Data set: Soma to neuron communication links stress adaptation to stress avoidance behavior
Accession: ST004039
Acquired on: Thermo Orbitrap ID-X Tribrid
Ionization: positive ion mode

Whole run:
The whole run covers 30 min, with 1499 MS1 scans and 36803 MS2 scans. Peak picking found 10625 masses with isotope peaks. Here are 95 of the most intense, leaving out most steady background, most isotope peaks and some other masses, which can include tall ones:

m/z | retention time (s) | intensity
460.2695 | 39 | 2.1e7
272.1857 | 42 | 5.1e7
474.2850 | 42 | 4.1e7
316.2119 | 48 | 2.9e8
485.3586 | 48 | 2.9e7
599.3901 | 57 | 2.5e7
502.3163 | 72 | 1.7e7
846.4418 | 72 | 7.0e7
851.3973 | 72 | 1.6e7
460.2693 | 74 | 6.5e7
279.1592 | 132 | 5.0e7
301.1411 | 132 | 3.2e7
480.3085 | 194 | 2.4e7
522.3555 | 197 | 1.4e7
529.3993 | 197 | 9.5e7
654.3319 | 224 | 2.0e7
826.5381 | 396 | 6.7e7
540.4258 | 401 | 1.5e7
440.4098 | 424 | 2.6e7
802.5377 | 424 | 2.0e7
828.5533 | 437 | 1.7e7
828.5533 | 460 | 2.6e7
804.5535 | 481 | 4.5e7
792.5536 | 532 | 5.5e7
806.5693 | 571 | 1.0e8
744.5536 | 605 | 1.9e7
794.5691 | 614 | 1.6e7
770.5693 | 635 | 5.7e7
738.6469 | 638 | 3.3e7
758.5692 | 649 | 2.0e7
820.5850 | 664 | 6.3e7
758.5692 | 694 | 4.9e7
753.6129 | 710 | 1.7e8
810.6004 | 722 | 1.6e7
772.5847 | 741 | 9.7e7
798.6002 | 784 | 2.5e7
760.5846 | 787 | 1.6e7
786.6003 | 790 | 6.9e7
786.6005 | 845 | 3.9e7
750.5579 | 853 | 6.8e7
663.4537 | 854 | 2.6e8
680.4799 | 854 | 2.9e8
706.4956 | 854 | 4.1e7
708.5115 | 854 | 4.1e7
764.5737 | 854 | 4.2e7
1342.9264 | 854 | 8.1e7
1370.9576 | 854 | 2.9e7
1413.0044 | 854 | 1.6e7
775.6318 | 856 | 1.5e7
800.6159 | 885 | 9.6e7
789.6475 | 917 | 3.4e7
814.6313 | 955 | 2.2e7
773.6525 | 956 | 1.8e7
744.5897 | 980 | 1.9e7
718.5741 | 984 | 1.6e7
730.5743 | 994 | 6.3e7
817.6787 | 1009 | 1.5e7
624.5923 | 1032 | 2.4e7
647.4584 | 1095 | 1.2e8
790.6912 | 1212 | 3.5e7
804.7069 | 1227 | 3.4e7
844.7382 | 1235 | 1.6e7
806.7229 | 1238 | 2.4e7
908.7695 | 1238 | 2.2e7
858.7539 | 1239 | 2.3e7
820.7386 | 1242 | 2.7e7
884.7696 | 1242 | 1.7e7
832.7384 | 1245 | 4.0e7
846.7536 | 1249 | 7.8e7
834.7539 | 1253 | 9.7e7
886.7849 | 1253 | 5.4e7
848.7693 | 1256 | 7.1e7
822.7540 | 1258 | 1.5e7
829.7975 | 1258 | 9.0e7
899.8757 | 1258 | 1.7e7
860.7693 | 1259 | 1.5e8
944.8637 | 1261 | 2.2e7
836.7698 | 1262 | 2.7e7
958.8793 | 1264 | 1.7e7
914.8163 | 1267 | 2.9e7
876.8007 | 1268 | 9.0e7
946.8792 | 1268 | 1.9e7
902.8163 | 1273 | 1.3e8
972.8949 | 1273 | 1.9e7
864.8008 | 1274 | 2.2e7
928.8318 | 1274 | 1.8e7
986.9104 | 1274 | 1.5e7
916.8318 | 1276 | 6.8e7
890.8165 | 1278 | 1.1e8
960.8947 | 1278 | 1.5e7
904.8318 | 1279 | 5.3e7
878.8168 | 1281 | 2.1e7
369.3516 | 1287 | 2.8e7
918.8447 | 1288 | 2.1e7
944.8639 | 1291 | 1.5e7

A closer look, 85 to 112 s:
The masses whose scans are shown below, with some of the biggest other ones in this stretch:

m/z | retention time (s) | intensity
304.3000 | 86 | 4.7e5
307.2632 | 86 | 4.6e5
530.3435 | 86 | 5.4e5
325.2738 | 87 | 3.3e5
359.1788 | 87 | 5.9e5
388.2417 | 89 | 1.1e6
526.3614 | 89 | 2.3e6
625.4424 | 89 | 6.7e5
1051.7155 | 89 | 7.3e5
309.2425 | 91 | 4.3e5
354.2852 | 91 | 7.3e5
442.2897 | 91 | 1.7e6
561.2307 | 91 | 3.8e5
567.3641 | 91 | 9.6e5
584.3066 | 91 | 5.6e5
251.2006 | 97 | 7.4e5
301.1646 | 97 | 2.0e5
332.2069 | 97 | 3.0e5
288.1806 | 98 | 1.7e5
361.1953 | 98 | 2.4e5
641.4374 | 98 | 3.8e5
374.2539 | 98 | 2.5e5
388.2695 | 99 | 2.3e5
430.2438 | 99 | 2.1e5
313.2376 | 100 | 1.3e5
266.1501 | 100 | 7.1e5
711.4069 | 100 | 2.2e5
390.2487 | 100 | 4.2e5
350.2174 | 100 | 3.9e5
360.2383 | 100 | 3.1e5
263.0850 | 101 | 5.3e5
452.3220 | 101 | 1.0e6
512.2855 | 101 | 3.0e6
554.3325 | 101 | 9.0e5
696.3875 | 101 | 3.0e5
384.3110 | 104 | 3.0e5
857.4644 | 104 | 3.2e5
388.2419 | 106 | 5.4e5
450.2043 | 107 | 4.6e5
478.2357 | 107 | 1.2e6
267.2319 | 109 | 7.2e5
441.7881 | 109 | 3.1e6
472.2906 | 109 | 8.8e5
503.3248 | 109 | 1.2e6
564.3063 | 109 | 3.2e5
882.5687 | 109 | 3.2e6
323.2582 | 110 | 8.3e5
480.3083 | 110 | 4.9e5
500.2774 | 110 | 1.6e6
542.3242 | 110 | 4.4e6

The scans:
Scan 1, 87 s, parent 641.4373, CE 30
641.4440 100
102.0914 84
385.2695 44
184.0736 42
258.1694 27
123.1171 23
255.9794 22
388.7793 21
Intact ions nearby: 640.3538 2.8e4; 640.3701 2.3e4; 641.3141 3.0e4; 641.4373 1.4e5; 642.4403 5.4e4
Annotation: Low-mass fragments fit 123.1171 C9H15+, 102.0914 C5H12NO+. No formula scored well. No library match.

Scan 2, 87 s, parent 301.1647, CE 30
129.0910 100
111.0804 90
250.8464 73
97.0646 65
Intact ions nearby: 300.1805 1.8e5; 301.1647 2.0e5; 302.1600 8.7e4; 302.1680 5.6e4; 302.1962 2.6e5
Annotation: Ion formula probably C15H25O6+. This scan alone may not settle the call. Confidence 0.71.
Peaks:
- 129.0910 = C7H13O2+
- 111.0804 = C7H11O+
- 97.0646 = C6H9O+

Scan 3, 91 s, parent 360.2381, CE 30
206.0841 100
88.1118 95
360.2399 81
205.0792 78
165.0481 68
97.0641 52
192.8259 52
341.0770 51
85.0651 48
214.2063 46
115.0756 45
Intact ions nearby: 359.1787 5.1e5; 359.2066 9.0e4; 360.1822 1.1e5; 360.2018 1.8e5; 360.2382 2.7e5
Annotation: Composition C18H34NO6+; not identified further. This scan alone may not settle the call. The spectrum may be mixed.

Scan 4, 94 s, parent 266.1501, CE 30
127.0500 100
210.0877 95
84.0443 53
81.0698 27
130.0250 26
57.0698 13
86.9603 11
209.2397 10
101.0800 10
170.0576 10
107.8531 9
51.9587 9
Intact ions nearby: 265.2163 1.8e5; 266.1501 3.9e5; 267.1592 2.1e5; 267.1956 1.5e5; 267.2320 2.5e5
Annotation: Ion C13H20N3O3+, likely [M+H]+ of C13H19N3O3; structure open. Confidence 0.77.
Candidates for C13H19N3O3 [M+H]+, with the chance of each:
- C=CCn1c(=O)n(CC=C)c(=O)n(C(C)(C)C)c1=O (in silico) (0.10)
- 1-butyl-3,5-bis(prop-2-enyl)-1,3,5-triazinane-2,4,6-trione, C=CCn1c(=O)n(CC=C)c(=O)n(CCCC)c1=O (0.04)
- not listed (0.86)
Peaks:
- 210.0877 = C9H12N3O3+ (loss of C4H8)
- 130.0250 = C3H4N3O3+
- 127.0500 = C5H7N2O2+
- 84.0443 = C4H6NO+
- 81.0698 = C6H9+
- 57.0698 = C4H9+

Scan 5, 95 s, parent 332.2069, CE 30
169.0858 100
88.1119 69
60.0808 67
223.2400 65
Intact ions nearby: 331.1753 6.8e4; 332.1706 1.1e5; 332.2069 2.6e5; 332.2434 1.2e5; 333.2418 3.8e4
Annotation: Ion formula probably C16H30NO6+. This scan alone may not settle the call. Confidence 0.69.
Peaks:
- 169.0858 = C9H13O3+
- 88.1119 = C5H14N+
- 60.0808 = C3H10N+

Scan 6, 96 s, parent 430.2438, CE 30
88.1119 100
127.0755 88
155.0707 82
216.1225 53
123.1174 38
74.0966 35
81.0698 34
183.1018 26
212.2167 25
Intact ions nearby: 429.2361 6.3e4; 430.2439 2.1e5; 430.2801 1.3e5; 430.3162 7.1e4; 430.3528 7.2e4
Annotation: Ion formula probably C21H36NO8+. Confidence 0.54. The spectrum may be mixed.
Peaks:
- 216.1225 = C10H18NO4+
- 183.1018 = C10H15O3+
- 155.0707 = C8H11O3+
- 127.0755 = C7H11O2+
- 123.1174 = C9H15+
- 81.0698 = C6H9+

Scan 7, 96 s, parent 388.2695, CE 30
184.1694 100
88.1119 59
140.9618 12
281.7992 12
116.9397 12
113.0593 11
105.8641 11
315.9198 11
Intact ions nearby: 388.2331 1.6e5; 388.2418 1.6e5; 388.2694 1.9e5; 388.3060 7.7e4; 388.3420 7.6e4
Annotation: Ion formula probably C20H38NO6+. This scan alone may not settle the call. Confidence 0.75. The spectrum may be mixed.
Peaks:
- 184.1694 = C11H22NO+
- 113.0593 = C6H9O2+
- 88.1119 = C5H14N+

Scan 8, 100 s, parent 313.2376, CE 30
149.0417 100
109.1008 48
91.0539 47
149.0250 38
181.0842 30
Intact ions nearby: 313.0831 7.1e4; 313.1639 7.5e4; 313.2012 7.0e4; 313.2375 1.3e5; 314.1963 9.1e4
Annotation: Ion formula probably C18H33O4+. This scan alone may not settle the call. Much of the strong signal is not assigned to this ion. The spectrum may be mixed.

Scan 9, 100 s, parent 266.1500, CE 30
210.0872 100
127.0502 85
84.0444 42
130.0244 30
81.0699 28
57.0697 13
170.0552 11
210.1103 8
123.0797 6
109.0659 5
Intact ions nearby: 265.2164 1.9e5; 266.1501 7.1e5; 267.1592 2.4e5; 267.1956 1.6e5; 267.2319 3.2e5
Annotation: Ion C13H20N3O3+, likely [M+H]+ of C13H19N3O3; structure open. Confidence 0.78.
Candidates for C13H19N3O3 [M+H]+, with the chance of each:
- C=CCn1c(=O)n(CC=C)c(=O)n(C(C)(C)C)c1=O (in silico) (0.10)
- 1-butyl-3,5-bis(prop-2-enyl)-1,3,5-triazinane-2,4,6-trione, C=CCn1c(=O)n(CC=C)c(=O)n(CCCC)c1=O (0.04)
- not listed (0.86)
Peaks:
- 210.0872 = C9H12N3O3+ (loss of C4H8)
- 170.0552 = C6H8N3O3+ (loss of C7H12)
- 130.0244 = C3H4N3O3+
- 127.0502 = C5H7N2O2+
- 123.0797 = C8H11O+
- 84.0444 = C4H6NO+
- 81.0699 = C6H9+
- 57.0697 = C4H9+

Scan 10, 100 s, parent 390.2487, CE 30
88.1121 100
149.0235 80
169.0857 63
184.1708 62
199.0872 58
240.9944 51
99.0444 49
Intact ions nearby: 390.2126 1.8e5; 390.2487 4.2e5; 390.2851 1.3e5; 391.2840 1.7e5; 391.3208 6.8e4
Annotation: Ion formula probably C19H36NO7+. This scan alone may not settle the call. Confidence 0.86.
Peaks:
- 169.0857 = C9H13O3+
- 149.0235 = C8H5O3+
- 99.0444 = C5H7O2+
- 88.1121 = C5H14N+

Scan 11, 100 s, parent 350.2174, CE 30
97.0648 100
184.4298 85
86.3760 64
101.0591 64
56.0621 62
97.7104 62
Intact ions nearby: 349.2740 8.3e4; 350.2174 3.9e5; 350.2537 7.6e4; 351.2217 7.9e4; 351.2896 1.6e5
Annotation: Ion formula probably C16H32NO7+. Another ion of the same compound would help confirm this. Confidence 0.69.
Peaks:
- 101.0591 = C5H9O2+
- 97.0648 = C6H9O+

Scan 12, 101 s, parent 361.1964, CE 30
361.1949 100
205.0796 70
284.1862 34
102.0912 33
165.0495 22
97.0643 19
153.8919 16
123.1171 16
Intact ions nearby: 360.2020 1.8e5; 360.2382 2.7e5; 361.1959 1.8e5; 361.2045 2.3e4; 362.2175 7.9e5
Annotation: Low-mass fragments fit 102.0912 C5H12NO+, 97.0643 C6H9O+. No formula scored well. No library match. The spectrum may be mixed.

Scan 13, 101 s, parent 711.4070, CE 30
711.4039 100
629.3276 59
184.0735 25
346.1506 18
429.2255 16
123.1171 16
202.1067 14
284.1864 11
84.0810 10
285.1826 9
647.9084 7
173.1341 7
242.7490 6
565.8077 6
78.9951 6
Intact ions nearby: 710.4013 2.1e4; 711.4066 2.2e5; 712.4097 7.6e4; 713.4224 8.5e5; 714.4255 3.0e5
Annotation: Low-mass fragments fit 123.1171 C9H15+, 84.0810 C5H10N+. Commonly read as 84.0810 (lysine or pipecolate immonium), though other structures fit. No formula scored well. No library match.

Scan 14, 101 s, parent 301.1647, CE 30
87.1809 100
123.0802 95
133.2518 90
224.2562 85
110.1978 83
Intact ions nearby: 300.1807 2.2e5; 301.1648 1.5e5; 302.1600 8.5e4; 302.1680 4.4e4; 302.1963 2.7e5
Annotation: Ion formula probably C15H25O6+. Another ion of the same compound would help confirm this. Much of the strong signal is not assigned to this ion. The spectrum may be mixed.

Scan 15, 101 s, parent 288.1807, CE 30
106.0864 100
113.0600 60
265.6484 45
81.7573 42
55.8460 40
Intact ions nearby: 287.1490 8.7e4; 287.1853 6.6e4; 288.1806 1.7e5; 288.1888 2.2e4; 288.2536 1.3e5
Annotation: Ion formula probably C14H26NO5+. Confidence 0.85. The spectrum may be mixed.
Peaks:
- 113.0600 = C6H9O2+
- 106.0864 = C4H12NO2+

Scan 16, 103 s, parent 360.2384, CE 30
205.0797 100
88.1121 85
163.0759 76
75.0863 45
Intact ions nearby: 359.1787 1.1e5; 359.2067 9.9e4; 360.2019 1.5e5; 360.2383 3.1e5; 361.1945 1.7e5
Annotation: Ion formula probably C18H34NO6+. This scan alone may not settle the call. Confidence 0.89.
Candidates for C18H33NO6 [M+H]+, with the chance of each:
- OCC1NC(C(O)CCCCC2CCCC3(CCCO3)O2)C(O)C1O (0.14)
- not listed (0.86)
Peaks:
- 163.0759 = C10H11O2+
- 88.1121 = C5H14N+

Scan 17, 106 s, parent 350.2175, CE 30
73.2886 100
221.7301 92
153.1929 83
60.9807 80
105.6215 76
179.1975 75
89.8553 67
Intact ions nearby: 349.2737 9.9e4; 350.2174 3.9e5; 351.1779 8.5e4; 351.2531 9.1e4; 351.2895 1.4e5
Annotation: Composition C16H32NO7+; not identified further. This scan alone may not settle the call. Much of the strong signal is not assigned to this ion.

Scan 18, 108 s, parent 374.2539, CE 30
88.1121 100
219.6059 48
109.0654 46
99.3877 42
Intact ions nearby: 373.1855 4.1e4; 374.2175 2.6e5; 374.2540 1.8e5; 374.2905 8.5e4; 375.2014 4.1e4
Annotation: Ion formula probably C19H36NO6+. Confidence 0.66. The spectrum may be mixed.
Peaks:
- 109.0654 = C7H9O+
- 88.1121 = C5H14N+

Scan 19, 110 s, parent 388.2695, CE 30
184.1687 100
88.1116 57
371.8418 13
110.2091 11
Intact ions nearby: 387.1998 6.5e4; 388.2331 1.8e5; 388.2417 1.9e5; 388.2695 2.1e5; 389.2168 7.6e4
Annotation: Ion formula probably C20H38NO6+. This scan alone may not settle the call. Confidence 0.71. The spectrum may be mixed.
Peaks:
- 184.1687 = C11H22NO+
- 88.1116 = C5H14N+

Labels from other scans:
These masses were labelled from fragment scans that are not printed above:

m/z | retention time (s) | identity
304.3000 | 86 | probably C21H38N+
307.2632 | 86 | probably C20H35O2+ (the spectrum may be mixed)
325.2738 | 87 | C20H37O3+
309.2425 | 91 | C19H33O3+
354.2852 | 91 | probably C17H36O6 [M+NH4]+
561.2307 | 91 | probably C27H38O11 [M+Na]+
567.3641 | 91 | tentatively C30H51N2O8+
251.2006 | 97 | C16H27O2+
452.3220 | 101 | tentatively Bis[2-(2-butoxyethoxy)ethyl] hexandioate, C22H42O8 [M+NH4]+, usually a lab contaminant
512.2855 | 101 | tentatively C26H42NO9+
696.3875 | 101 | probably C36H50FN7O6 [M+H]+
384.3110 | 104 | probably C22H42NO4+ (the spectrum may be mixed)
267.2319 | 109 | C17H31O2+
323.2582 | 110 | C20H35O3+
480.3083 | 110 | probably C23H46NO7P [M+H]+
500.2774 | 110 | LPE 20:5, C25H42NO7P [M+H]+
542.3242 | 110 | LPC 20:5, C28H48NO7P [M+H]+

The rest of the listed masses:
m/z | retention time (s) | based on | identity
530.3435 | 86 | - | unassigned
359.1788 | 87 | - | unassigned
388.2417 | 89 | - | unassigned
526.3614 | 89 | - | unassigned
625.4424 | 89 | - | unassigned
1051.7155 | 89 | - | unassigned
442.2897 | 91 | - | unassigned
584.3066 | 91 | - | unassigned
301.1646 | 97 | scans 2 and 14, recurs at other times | tentatively C15H25O6+ (perhaps background, or a peak's tail)
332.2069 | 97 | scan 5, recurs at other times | tentatively C16H30NO6+ (perhaps background, or a peak's tail)
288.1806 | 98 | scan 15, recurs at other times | tentatively C14H26NO5+ (the spectrum may be mixed) (perhaps background, or a peak's tail)
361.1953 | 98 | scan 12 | unassigned
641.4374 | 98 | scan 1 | unassigned
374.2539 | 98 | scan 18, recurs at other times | tentatively C19H36NO6+ (the spectrum may be mixed) (perhaps background, or a peak's tail)
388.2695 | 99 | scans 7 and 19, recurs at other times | tentatively C20H38NO6+ (the spectrum may be mixed) (perhaps background, or a peak's tail)
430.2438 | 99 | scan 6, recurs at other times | tentatively C21H36NO8+ (the spectrum may be mixed) (perhaps background, or a peak's tail)
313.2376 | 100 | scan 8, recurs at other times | tentatively C18H33O4+ (the spectrum may be mixed) (perhaps background, or a peak's tail)
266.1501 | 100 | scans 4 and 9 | probably C13H19N3O3 [M+H]+
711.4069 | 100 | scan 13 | unassigned
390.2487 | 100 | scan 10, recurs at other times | tentatively C19H36NO7+ (perhaps background, or a peak's tail)
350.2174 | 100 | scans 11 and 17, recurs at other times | tentatively C16H32NO7+ (perhaps background, or a peak's tail)
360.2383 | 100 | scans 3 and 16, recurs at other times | probably C18H34NO6+ (the spectrum may be mixed) (perhaps background, or a peak's tail)
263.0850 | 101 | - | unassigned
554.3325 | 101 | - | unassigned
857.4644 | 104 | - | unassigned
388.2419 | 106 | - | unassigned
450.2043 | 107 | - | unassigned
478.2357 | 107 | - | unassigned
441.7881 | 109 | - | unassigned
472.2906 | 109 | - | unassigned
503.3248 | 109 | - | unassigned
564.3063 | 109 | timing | probably [M+Na]+ of the molecule that gives 542.3242 (LPC 20:5)
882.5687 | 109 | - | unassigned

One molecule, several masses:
- At 110 s, 2 masses probably come from one molecule, LPC 20:5 (C28H48NO7P): 542.3242 [M+H]+ and 564.3063 [M+Na]+.